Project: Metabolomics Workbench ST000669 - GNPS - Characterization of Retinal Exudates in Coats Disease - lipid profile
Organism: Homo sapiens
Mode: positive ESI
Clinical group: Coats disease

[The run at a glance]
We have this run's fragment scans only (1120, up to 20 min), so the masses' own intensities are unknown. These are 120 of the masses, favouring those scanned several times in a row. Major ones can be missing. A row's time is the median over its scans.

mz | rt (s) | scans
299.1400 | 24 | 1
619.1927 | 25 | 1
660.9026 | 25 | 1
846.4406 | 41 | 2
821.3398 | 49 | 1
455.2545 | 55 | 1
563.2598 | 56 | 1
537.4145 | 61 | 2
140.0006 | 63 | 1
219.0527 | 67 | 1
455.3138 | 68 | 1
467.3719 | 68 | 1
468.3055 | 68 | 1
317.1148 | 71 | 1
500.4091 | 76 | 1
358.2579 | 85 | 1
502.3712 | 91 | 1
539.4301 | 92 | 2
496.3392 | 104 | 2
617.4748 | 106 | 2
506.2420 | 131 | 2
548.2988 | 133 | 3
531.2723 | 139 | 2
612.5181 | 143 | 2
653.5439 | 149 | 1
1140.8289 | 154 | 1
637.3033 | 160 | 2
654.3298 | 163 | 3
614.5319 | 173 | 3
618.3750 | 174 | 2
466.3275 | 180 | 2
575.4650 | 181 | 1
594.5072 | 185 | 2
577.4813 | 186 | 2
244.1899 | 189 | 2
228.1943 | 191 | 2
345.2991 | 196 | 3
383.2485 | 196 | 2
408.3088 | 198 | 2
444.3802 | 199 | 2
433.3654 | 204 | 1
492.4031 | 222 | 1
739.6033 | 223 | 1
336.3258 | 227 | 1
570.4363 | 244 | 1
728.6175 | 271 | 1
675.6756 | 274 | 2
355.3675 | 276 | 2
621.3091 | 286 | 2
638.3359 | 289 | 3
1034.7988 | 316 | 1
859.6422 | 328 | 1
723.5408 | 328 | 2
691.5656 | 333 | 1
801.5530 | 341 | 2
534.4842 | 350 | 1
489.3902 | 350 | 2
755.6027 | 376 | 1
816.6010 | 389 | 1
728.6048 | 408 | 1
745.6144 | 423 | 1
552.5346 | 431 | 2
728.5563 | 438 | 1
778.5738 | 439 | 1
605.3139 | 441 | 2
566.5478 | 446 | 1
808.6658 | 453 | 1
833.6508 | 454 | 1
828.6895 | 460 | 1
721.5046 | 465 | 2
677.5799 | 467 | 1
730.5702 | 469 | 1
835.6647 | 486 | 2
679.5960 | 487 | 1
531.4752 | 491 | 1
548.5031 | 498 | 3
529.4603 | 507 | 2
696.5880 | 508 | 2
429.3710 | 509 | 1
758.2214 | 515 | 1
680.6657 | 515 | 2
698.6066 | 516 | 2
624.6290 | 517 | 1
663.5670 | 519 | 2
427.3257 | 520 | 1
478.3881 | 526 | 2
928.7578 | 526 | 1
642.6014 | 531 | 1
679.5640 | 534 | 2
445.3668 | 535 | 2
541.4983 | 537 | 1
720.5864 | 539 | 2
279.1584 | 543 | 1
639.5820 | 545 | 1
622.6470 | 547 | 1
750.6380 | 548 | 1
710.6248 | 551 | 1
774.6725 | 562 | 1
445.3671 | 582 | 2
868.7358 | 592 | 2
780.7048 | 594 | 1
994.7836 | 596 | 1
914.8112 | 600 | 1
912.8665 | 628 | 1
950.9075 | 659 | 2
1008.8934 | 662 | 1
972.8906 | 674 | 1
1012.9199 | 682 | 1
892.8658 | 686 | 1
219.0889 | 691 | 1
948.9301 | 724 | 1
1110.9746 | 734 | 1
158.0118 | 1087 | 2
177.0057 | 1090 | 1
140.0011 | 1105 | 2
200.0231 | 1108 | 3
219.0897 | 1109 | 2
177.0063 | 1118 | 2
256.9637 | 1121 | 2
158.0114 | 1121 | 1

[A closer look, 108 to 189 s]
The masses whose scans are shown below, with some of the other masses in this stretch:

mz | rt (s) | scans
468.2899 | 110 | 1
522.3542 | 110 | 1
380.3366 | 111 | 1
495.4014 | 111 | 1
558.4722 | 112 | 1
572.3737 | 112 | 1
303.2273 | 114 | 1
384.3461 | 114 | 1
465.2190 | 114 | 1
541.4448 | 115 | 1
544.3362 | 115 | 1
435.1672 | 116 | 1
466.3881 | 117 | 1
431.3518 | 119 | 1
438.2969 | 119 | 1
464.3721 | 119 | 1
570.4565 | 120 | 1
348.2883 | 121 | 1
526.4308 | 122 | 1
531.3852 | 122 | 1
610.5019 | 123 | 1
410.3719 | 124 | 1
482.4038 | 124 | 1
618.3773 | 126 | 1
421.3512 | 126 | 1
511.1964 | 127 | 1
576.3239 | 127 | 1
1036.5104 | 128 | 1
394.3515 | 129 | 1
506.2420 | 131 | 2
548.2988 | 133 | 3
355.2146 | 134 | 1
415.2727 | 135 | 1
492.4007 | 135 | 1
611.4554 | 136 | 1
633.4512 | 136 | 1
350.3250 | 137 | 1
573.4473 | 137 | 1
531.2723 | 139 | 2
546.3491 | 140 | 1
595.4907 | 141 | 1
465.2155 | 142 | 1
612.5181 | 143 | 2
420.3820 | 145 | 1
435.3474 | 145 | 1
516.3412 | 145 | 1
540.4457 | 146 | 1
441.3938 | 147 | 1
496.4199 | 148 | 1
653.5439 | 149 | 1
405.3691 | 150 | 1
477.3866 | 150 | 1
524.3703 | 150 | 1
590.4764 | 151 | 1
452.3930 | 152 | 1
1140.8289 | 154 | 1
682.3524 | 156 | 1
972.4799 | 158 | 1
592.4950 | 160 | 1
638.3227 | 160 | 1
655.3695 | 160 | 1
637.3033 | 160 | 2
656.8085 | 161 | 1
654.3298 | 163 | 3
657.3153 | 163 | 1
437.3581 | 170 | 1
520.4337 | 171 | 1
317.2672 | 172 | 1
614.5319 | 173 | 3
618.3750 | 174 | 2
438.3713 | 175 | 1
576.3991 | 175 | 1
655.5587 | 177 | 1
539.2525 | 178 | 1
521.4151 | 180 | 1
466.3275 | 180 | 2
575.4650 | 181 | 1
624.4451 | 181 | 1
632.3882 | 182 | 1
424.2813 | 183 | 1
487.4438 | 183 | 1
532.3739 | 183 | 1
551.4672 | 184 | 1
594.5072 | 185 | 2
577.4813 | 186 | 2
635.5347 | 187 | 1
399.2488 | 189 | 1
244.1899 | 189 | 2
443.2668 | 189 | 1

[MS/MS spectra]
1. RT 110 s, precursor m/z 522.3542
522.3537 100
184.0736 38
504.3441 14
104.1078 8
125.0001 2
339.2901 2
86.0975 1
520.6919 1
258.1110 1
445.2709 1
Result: Level 3: LPC 18:1 | C26H52NO7P | [M+H]+. The chain is known only by its carbons and double bonds.
Annotated peaks: m/z 104.1078 C5H14NO+ | m/z 125.0001 C2H6O4P+ | m/z 184.0736 C5H15NO4P+ | m/z 339.2901 C21H39O3+ | m/z 504.3441 C26H51NO6P+ (H2O lost) | m/z 522.3537 C26H53NO7P+ (precursor)

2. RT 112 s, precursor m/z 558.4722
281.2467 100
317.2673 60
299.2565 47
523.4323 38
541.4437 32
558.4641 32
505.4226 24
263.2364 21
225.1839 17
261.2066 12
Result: Best ion formula, uncertain: C32H64NO6+.
Annotated peaks: m/z 225.1839 C14H25O2+ | m/z 261.2066 C14H29O4+ | m/z 263.2364 C18H31O+ | m/z 281.2467 C18H33O2+ | m/z 299.2565 C18H35O3+ | m/z 317.2673 C18H37O4+ | m/z 505.4226 C32H57O4+ (2 H2O + NH3 lost) | m/z 523.4323 C32H59O5+ (H2O + NH3 lost) | m/z 541.4437 C32H61O6+ (NH3 lost)

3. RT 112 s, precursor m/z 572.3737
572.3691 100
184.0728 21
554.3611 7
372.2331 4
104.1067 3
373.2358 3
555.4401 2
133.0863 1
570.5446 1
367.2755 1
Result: Ion C30H55NO7P+, likely [M+H]+ of C30H54NO7P; structure open. Class: Glycerophospholipids.
Annotated peaks: m/z 104.1067 C5H14NO+ | m/z 184.0728 C5H15NO4P+ | m/z 373.2358 C16H38O7P+ | m/z 554.3611 C30H53NO6P+ (H2O lost) | m/z 572.3691 C30H55NO7P+ (precursor)

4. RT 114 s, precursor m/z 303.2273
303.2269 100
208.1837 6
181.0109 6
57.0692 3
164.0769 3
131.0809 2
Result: Best ion formula, uncertain: C18H32NaO2+. This ion alone may not settle the call.

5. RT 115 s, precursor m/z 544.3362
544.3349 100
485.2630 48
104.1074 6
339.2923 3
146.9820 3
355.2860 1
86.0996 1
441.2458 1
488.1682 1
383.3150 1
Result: Elutes with scan 1, and together they fit one molecule, C26H52NO7P, as [M+H]+ there and [M+Na]+ here. C26H52NO7P, [M+Na]+: LPC 18:1 or an isomer (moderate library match). The chain is known only by its carbons and double bonds. Belongs to lysophosphatidylcholine.
Annotated peaks: m/z 104.1074 C5H14NO+ | m/z 146.9820 C2H5NaO4P+ | m/z 485.2630 C23H43NaO7P+ (C3H9N lost) | m/z 544.3349 C26H52NNaO7P+ (precursor)

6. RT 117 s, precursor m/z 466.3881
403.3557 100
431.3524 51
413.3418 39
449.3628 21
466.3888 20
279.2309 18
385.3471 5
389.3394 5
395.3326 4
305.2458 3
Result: The ion is C28H52NO4+.
Annotated peaks: m/z 279.2309 C18H31O2+ | m/z 385.3471 C27H45O+ | m/z 389.3394 C26H45O2+ (C2H7NO2 lost) | m/z 403.3557 C27H47O2+ (CH5NO2 lost) | m/z 413.3418 C28H45O2+ (2 H2O + NH3 lost) | m/z 431.3524 C28H47O3+ (H2O + NH3 lost) | m/z 449.3628 C28H49O4+ (NH3 lost) | m/z 466.3888 C28H52NO4+ (precursor)

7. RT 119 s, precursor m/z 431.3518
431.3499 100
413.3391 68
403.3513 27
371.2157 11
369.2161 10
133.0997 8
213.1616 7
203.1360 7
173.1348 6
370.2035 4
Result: The ion is C28H47O3+. Possibly formed in the source.
Annotated peaks: m/z 413.3391 C28H45O2+ (H2O lost) | m/z 431.3499 C28H47O3+ (precursor)

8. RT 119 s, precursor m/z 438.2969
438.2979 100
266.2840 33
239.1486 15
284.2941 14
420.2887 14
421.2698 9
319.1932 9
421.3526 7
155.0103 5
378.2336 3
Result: [M+H]+ of LPE O-16:1, C21H44NO6P.
Annotated peaks: m/z 155.0103 C3H8O5P+ | m/z 266.2840 C18H36N+ | m/z 284.2941 C18H38NO+ | m/z 420.2887 C21H43NO5P+ (H2O lost) | m/z 421.2698 C21H42O6P+ (NH3 lost) | m/z 438.2979 C21H45NO6P+ (precursor)

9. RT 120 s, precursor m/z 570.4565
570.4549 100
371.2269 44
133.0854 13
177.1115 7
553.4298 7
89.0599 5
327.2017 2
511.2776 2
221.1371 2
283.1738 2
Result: Ion C29H64NO9+, likely [M+NH4]+ of C29H60O9; structure open. Class: Organooxygen compounds.
Possible structures for C29H60O9 [M+NH4]+ (probability): CCCCCCCCCCCC(C)OCCOCCOCCOCCOCCOCCOCCOCCO (0.23) | CCCCCCCCCCCCCOCCOCCOCCOCCOCCOCCOCCOCCO (0.06) | CCCCCCC(CCCCCC)OCCOCCOCCOCCOCCOCCOCCOCCO (in silico) (0.03) | none of these (0.68)
Annotated peaks: m/z 89.0599 C4H9O2+ | m/z 133.0854 C6H13O3+ | m/z 177.1115 C8H17O4+ | m/z 327.2017 C14H31O8+ | m/z 371.2269 C16H35O9+ | m/z 553.4298 C29H61O9+ (NH3 lost) | m/z 570.4549 C29H64NO9+ (precursor)

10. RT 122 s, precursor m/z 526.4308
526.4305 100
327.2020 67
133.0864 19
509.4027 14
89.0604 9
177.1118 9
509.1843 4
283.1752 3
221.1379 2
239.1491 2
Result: Ion C27H60NO8+, likely [M+NH4]+ of C27H56O8; structure open. Class: Organooxygen compounds.
Annotated peaks: m/z 283.1752 C12H27O7+ | m/z 327.2020 C14H31O8+ | m/z 509.4027 C27H57O8+ (NH3 lost) | m/z 526.4305 C27H60NO8+ (precursor)

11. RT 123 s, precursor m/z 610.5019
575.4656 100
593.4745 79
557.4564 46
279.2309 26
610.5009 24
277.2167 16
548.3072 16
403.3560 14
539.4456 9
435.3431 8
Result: Ion C36H68NO6+, likely [M+NH4]+ of C36H64O6; structure open.
Annotated peaks: m/z 277.2167 C18H29O2+ | m/z 279.2309 C18H31O2+ | m/z 403.3560 C27H47O2+ | m/z 435.3431 C27H47O4+ | m/z 539.4456 C36H59O3+ | m/z 557.4564 C36H61O4+ (2 H2O + NH3 lost) | m/z 575.4656 C36H63O5+ (H2O + NH3 lost) | m/z 593.4745 C36H65O6+ (NH3 lost) | m/z 610.5009 C36H68NO6+ (precursor)

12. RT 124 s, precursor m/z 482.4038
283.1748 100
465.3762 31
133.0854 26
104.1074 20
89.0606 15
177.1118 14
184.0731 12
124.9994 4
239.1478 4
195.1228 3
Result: The ion is C25H56NO7+. Class: Organooxygen compounds.
Annotated peaks: m/z 283.1748 C12H27O7+ | m/z 465.3762 C25H53O7+ (NH3 lost)

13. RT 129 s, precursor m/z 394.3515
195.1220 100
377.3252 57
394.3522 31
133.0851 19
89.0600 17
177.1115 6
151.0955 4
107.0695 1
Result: Ion C21H48NO5+, likely [M+NH4]+ of C21H44O5; structure open. Class: Organooxygen compounds.
Possible structures for C21H44O5 [M+NH4]+ (probability): 2-[2-[2-(2-tridecoxyethoxy)ethoxy]ethoxy]ethanol, CCCCCCCCCCCCCOCCOCCOCCOCCO (0.26) | 2-[2-[2-[2-(11-methyldodecoxy)ethoxy]ethoxy]ethoxy]ethanol, CC(C)CCCCCCCCCCOCCOCCOCCOCCO (0.03) | none of these (0.71)
Annotated peaks: m/z 195.1220 C8H19O5+ | m/z 377.3252 C21H45O5+ (NH3 lost) | m/z 394.3522 C21H48NO5+ (precursor)

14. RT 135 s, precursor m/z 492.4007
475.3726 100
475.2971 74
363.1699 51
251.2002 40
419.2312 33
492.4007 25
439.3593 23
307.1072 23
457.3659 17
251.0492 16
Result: Best ion formula, uncertain: C30H54NO4+. This scan alone may not settle the call.

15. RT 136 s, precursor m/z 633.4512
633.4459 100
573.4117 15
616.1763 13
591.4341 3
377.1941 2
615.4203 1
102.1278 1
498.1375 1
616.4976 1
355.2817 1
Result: Best ion formula, uncertain: C36H66KO6+. This ion alone may not settle the call.

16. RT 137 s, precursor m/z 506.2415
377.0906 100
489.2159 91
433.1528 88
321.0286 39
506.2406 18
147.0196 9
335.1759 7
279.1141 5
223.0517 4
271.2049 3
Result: Ion C23H42NO7P2+, likely [M+NH4]+ of C23H38O7P2; structure open.
Possible structures for C23H38O7P2 [M+NH4]+ (probability): CC(C)(C)c1cc(C(C)(C)C)c(OP2OCC3(CO2)COP(=O)(O)OC3)c(C(C)(C)C)c1 (in silico) (0.18) | none of these (0.82)
Annotated peaks: m/z 147.0196 C5H8O3P+ | m/z 279.1141 C15H20O3P+ | m/z 321.0286 C11H15O7P2+ | m/z 377.0906 C15H23O7P2+ | m/z 433.1528 C19H31O7P2+ (C4H11N lost) | m/z 489.2159 C23H39O7P2+ (NH3 lost) | m/z 506.2406 C23H42NO7P2+ (precursor)

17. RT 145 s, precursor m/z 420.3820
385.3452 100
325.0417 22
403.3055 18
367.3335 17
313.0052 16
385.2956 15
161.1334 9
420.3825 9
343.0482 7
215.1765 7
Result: Precursor loses H2O + NH3 to 385.3452. Formula candidates: C27H50NO2+ 0.31.

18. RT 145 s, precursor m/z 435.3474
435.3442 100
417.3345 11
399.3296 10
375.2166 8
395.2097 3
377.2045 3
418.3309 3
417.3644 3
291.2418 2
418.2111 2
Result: Best ion formula, uncertain: C27H47O4+.

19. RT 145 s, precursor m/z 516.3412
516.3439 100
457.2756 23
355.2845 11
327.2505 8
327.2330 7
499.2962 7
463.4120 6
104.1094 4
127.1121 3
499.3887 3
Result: Small ions: 127.1121 C8H15O+.

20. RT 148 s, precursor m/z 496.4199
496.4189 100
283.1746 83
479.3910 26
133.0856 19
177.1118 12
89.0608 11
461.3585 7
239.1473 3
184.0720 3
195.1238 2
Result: Ion C26H58NO7+, likely [M+NH4]+ of C26H54O7; structure open. Class: Organooxygen compounds.
Annotated peaks: m/z 283.1746 C12H27O7+ | m/z 479.3910 C26H55O7+ (NH3 lost) | m/z 496.4189 C26H58NO7+ (precursor)

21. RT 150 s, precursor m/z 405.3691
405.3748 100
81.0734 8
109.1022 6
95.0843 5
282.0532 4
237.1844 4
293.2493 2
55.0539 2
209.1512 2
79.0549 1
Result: Small ions: 79.0549 C6H7+, 55.0539 C4H7+.

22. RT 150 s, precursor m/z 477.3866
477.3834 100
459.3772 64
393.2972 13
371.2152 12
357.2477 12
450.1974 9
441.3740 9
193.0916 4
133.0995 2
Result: Precursor loses H2O to 459.3772. Formula candidates: C25H53N2O6+ 0.26.

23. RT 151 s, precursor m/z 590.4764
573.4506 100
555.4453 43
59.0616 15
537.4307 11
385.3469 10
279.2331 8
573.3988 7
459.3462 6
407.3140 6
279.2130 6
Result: Best ion formula, uncertain: C36H64NO5+.
Annotated peaks: m/z 279.2331 C18H31O2+ | m/z 385.3469 C27H45O+ | m/z 407.3140 C25H43O4+ | m/z 459.3462 C29H47O4+ | m/z 537.4307 C36H57O3+ (2 H2O + NH3 lost) | m/z 573.4506 C36H61O5+ (NH3 lost)

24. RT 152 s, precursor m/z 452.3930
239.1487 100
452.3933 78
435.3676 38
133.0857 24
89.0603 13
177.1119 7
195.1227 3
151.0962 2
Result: Ion C24H54NO6+, likely [M+NH4]+ of C24H50O6; structure open. Class: Organooxygen compounds.
Possible structures for C24H50O6 [M+NH4]+ (probability): CCCCCCCCCCCCCCOCCOCCOCCOCCOCCO (0.43) | CCCCCCCCCCCCC(C)OCCOCCOCCOCCOCCO (in silico) (0.05) | none of these (0.52)
Annotated peaks: m/z 239.1487 C10H23O6+ | m/z 435.3676 C24H51O6+ (NH3 lost) | m/z 452.3933 C24H54NO6+ (precursor)

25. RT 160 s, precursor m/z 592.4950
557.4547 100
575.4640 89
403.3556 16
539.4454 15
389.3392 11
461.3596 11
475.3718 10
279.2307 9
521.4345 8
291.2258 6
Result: Ion C36H66NO5+, likely [M+NH4]+ of C36H62O5; structure open.
Annotated peaks: m/z 279.2307 C18H31O2+ | m/z 389.3392 C26H45O2+ | m/z 403.3556 C27H47O2+ | m/z 461.3596 C29H49O4+ | m/z 521.4345 C36H57O2+ | m/z 539.4454 C36H59O3+ (2 H2O + NH3 lost) | m/z 557.4547 C36H61O4+ (H2O + NH3 lost) | m/z 575.4640 C36H63O5+ (NH3 lost)

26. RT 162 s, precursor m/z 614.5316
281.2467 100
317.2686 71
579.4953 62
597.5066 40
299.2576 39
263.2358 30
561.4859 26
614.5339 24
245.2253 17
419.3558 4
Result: Ion C36H72NO6+, likely [M+NH4]+ of C36H68O6; structure open.
Annotated peaks: m/z 245.2253 C18H29+ | m/z 263.2358 C18H31O+ | m/z 281.2467 C18H33O2+ | m/z 299.2576 C18H35O3+ | m/z 317.2686 C18H37O4+ | m/z 561.4859 C36H65O4+ (2 H2O + NH3 lost) | m/z 579.4953 C36H67O5+ (H2O + NH3 lost) | m/z 597.5066 C36H69O6+ (NH3 lost) | m/z 614.5339 C36H72NO6+ (precursor)

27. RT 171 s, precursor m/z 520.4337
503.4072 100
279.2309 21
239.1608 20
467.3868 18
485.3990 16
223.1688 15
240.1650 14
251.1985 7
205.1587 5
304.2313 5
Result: Formula C32H54O4 ([M+NH4]+), rings plus double bonds: 6. No structure assigned.
Annotated peaks: m/z 205.1587 C14H21O+ | m/z 223.1688 C14H23O2+ | m/z 251.1985 C16H27O2+ | m/z 279.2309 C18H31O2+ | m/z 467.3868 C32H51O2+ (2 H2O + NH3 lost) | m/z 485.3990 C32H53O3+ (H2O + NH3 lost) | m/z 503.4072 C32H55O4+ (NH3 lost)

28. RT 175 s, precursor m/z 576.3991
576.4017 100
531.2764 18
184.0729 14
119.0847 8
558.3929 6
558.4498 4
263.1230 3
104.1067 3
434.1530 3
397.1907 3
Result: lysophosphatidylcholine; LPC 22:2; C30H58NO7P; [M+H]+.
Annotated peaks: m/z 104.1067 C5H14NO+ | m/z 119.0847 C9H11+ | m/z 184.0729 C5H15NO4P+ | m/z 558.3929 C30H57NO6P+ (H2O lost) | m/z 576.4017 C30H59NO7P+ (precursor)

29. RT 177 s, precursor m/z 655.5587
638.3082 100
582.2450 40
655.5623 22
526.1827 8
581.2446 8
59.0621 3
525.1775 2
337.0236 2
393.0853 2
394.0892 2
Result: The ion is C38H75N2O6+. This ion alone may not settle the call. Some main peaks are unassigned, so the spectrum may be mixed.

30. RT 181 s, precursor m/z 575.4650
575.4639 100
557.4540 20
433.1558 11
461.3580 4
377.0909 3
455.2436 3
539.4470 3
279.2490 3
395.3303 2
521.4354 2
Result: Best ion formula, uncertain: C36H63O5+.

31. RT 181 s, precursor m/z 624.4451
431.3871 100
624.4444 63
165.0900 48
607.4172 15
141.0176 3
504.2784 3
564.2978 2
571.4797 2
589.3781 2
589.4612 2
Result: Ion C35H62NO8+, likely [M+NH4]+ of C35H58O8; structure open. Class: Prenol lipids.
Possible structures for C35H58O8 [M+NH4]+ (probability): Cc1c(C)c2c(c(C)c1OC1OC(C(=O)O)C(O)C(O)C1O)CCC(C)(CCCC(C)CCCC(C)CCCC(C)C)O2 (in silico) (0.23) | none of these (0.77)
Annotated peaks: m/z 165.0900 C10H13O2+ | m/z 431.3871 C29H51O2+ | m/z 607.4172 C35H59O8+ (NH3 lost) | m/z 624.4444 C35H62NO8+ (precursor)

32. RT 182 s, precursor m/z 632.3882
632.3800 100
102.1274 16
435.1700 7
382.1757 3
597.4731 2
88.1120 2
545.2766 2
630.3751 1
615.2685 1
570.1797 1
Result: Small ions: 102.1274 C6H16N+, 88.1120 C5H14N+.

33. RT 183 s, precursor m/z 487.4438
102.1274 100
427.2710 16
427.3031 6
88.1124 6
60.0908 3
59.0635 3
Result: Small ions: 102.1274 C6H16N+, 88.1124 C5H14N+. Formula candidates: C28H59N2O4+ 0.20.

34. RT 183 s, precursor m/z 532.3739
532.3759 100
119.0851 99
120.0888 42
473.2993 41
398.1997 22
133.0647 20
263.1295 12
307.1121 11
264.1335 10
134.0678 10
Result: A weak lead: LPC O-18:0, C26H56NO6P, [M+Na]+. This ion alone may not settle the call.
Annotated peaks: m/z 119.0851 C9H11+ | m/z 133.0647 C9H9O+ | m/z 264.1335 C9H24NNaO4P+ | m/z 473.2993 C23H47NaO6P+ (C3H9N lost) | m/z 532.3759 C26H56NNaO6P+ (precursor)

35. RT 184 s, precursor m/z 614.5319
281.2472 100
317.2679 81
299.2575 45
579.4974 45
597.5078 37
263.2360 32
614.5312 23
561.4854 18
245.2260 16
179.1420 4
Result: Ion C36H72NO6+, likely [M+NH4]+ of C36H68O6; structure open.
Annotated peaks: m/z 245.2260 C18H29+ | m/z 263.2360 C18H31O+ | m/z 281.2472 C18H33O2+ | m/z 299.2575 C18H35O3+ | m/z 317.2679 C18H37O4+ | m/z 561.4854 C36H65O4+ (2 H2O + NH3 lost) | m/z 579.4974 C36H67O5+ (H2O + NH3 lost) | m/z 597.5078 C36H69O6+ (NH3 lost) | m/z 614.5312 C36H72NO6+ (precursor)

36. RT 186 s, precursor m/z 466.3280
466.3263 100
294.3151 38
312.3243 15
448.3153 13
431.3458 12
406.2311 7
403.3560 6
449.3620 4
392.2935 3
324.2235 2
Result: Ion C23H49NO6P+, likely [M+H]+ of C23H48NO6P; structure open. Class: Glycerophospholipids.
Annotated peaks: m/z 294.3151 C20H40N+ | m/z 312.3243 C20H42NO+ | m/z 392.2935 C20H43NO4P+ (C3H6O2 lost) | m/z 448.3153 C23H47NO5P+ (H2O lost) | m/z 466.3263 C23H49NO6P+ (precursor)

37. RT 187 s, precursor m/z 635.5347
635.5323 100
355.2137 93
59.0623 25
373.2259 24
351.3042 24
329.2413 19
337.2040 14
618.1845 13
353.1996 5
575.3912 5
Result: Best ion formula, uncertain: C38H71N2O5+. This ion alone may not settle the call.

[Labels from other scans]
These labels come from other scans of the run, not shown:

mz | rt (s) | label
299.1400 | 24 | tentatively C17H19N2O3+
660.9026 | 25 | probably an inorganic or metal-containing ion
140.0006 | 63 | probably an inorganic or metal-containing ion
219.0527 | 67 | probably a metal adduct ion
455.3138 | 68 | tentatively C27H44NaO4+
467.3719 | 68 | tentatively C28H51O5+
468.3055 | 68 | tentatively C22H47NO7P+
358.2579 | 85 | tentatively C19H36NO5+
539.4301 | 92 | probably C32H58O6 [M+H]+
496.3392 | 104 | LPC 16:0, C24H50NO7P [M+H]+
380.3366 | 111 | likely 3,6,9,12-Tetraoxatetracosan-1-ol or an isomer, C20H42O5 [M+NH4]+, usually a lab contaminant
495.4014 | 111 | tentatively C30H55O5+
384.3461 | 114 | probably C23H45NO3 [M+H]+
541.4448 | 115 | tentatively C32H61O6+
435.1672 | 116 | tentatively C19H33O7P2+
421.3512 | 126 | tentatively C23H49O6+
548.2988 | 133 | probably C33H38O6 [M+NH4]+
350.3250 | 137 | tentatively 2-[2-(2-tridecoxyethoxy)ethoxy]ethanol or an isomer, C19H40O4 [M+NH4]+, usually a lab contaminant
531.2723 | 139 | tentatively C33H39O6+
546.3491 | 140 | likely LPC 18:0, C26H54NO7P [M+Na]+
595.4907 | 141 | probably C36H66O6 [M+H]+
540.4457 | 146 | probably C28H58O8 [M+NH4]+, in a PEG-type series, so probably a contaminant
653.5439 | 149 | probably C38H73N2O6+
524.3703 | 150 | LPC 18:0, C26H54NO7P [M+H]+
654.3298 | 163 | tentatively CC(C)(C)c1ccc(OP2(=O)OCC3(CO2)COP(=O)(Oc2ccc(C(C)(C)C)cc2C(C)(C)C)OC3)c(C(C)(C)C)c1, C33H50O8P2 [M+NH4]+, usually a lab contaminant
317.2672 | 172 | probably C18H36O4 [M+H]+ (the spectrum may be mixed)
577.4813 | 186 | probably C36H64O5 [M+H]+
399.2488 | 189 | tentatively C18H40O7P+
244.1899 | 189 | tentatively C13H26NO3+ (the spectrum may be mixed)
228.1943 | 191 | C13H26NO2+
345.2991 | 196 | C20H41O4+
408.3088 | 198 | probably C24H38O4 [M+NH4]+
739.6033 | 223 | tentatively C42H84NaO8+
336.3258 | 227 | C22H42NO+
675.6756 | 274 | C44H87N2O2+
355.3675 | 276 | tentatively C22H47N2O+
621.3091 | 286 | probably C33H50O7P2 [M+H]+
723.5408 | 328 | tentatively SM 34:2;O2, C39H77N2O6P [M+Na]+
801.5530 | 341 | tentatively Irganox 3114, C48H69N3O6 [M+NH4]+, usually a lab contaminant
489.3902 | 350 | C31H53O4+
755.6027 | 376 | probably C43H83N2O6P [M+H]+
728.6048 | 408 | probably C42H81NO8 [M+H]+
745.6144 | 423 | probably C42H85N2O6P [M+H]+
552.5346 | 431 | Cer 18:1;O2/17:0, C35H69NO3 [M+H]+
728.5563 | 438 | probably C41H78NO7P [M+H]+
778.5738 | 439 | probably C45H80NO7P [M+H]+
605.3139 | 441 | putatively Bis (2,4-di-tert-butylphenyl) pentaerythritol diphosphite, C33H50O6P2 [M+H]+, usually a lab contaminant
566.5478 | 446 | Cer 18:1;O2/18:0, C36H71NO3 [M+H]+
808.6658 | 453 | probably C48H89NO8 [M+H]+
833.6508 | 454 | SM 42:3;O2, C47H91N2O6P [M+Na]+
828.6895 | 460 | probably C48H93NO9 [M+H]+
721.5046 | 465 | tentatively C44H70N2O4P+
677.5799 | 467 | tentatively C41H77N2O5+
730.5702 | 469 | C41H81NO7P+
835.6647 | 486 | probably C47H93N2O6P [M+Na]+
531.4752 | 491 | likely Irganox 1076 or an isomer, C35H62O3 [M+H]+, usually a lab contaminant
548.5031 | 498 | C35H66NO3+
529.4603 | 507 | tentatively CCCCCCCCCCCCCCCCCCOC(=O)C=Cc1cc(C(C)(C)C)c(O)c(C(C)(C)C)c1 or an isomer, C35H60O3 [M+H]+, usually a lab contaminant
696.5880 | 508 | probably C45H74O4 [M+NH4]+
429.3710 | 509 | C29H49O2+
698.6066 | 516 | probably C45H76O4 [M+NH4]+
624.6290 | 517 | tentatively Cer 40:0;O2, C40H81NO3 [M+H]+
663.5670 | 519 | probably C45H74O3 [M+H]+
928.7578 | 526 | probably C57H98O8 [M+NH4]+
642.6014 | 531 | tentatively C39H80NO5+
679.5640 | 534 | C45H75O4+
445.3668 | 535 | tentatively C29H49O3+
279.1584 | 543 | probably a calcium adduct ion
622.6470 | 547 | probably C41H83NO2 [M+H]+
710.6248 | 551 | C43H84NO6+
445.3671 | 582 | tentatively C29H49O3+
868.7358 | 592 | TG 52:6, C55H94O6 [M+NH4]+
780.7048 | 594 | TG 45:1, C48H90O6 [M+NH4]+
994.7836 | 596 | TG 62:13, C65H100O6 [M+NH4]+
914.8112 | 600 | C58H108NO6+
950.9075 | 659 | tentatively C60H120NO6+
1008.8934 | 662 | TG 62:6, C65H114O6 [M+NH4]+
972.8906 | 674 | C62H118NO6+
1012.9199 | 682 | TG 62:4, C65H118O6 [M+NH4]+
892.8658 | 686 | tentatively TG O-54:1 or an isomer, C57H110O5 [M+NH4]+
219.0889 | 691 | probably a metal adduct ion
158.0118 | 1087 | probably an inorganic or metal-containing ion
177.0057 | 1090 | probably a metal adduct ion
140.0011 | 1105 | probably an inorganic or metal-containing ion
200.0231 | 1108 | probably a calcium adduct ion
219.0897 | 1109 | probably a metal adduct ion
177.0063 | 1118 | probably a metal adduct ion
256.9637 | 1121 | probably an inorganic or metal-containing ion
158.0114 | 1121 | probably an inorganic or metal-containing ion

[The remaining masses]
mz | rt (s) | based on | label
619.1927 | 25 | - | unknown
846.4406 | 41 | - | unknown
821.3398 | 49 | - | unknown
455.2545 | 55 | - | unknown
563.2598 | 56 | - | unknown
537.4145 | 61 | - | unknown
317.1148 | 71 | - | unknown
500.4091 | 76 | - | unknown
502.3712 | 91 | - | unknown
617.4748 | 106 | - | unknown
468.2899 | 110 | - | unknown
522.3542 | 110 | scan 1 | LPC 18:1, C26H52NO7P [M+H]+
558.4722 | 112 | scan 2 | tentatively C32H64NO6+
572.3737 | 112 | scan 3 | probably C30H54NO7P [M+H]+
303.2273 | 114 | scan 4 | tentatively C18H32NaO2+
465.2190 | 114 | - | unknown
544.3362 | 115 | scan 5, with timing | probably [M+Na]+ of the molecule that gives 522.3542 (LPC 18:1)
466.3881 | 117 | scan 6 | C28H52NO4+
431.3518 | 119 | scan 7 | probably C28H47O3+
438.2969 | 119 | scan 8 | LPE O-16:1, C21H44NO6P [M+H]+
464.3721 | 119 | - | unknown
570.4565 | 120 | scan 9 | probably C29H60O9 [M+NH4]+
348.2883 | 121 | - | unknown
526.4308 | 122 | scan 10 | probably C27H56O8 [M+NH4]+
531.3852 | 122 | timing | probably [M+Na]+ of the molecule that gives 526.4308 (C27H56O8)
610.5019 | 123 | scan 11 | probably C36H64O6 [M+NH4]+
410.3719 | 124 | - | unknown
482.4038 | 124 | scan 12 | C25H56NO7+
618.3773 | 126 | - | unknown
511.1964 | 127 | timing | probably [M+Na]+ of the molecule that gives 506.2420 (C23H38O7P2)
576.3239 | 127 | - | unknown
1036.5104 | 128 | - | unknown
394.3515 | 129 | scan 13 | probably C21H44O5 [M+NH4]+
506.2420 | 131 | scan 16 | probably C23H38O7P2 [M+NH4]+
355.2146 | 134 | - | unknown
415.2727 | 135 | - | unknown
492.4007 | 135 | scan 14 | tentatively C30H54NO4+
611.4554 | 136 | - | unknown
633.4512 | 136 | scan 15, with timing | probably [M+K]+ of the molecule that gives 595.4907 (C36H66O6)
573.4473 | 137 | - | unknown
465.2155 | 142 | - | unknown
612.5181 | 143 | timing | probably [M+NH4]+ of the molecule that gives 595.4907 (C36H66O6)
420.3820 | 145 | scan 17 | unknown
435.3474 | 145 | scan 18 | tentatively C27H47O4+
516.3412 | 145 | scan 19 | unknown
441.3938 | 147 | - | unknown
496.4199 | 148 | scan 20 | probably C26H54O7 [M+NH4]+, in a PEG-type series, so probably a contaminant
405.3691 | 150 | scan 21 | unknown
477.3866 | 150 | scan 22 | unknown
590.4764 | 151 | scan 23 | tentatively C36H64NO5+
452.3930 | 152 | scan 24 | probably C24H50O6 [M+NH4]+, in a PEG-type series, so probably a contaminant
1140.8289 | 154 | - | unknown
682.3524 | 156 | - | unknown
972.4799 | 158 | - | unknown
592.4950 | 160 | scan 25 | probably C36H62O5 [M+NH4]+
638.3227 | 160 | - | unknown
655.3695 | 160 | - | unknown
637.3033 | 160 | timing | probably [M+H]+ of the molecule that gives 654.3298 (C33H50O8P2), usually a lab contaminant
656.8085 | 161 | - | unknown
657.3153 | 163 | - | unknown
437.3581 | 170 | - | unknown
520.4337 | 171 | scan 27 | probably C32H54O4 [M+NH4]+
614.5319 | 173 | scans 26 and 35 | probably C36H68O6 [M+NH4]+
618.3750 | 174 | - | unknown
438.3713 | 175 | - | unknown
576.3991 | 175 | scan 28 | LPC 22:2, C30H58NO7P [M+H]+
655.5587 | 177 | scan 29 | probably C38H75N2O6+ (the spectrum may be mixed)
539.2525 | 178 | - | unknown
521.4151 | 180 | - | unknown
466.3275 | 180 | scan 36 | probably C23H48NO6P [M+H]+
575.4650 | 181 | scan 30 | tentatively C36H63O5+
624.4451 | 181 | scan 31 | probably C35H58O8 [M+NH4]+
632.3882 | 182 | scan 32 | unknown
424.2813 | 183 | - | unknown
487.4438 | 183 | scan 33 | unknown
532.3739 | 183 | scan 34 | tentatively LPC O-18:0, C26H56NO6P [M+Na]+
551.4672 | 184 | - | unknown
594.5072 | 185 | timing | probably [M+NH4]+ of the molecule that gives 577.4813 (C36H64O5)
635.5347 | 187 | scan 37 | tentatively C38H71N2O5+
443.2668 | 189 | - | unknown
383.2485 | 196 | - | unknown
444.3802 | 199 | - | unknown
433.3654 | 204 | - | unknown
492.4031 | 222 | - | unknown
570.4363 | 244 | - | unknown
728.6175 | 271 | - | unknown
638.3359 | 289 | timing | probably [M+NH4]+ of the molecule that gives 621.3091 (C33H50O7P2)
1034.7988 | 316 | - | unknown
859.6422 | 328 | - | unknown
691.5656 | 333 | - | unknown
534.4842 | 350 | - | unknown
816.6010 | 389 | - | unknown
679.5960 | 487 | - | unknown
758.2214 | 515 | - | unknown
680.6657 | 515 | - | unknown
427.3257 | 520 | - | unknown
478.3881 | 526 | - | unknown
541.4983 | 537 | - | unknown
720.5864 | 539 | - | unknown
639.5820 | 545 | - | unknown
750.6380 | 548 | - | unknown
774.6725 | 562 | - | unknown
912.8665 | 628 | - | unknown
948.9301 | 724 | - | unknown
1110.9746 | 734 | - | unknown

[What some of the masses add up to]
- At 110 s, 2 masses probably come from one molecule, LPC 18:1 (C26H52NO7P): 522.3542 [M+H]+ and 544.3362 [M+Na]+.
- At 122 s, 2 masses probably come from one molecule, C27H56O8: 526.4308 [M+NH4]+ and 531.3852 [M+Na]+.
- At 131 s, 2 masses probably come from one molecule, C23H38O7P2: 506.2420 [M+NH4]+ and 511.1964 [M+Na]+.
- At 141 s, 3 masses probably come from one molecule, C36H66O6: 595.4907 [M+H]+, 612.5181 [M+NH4]+ and 633.4512 [M+K]+.
- At 163 s, 2 masses probably come from one molecule, tentatively CC(C)(C)c1ccc(OP2(=O)OCC3(CO2)COP(=O)(Oc2ccc(C(C)(C)C)cc2C(C)(C)C)OC3)c(C(C)(C)C)c1 (C33H50O8P2), usually a lab contaminant: 654.3298 [M+NH4]+ and 637.3033 [M+H]+.
- At 186 s, 2 masses probably come from one molecule, C36H64O5: 577.4813 [M+H]+ and 594.5072 [M+NH4]+.
- At 286 s, 2 masses probably come from one molecule, C33H50O7P2: 621.3091 [M+H]+ and 638.3359 [M+NH4]+.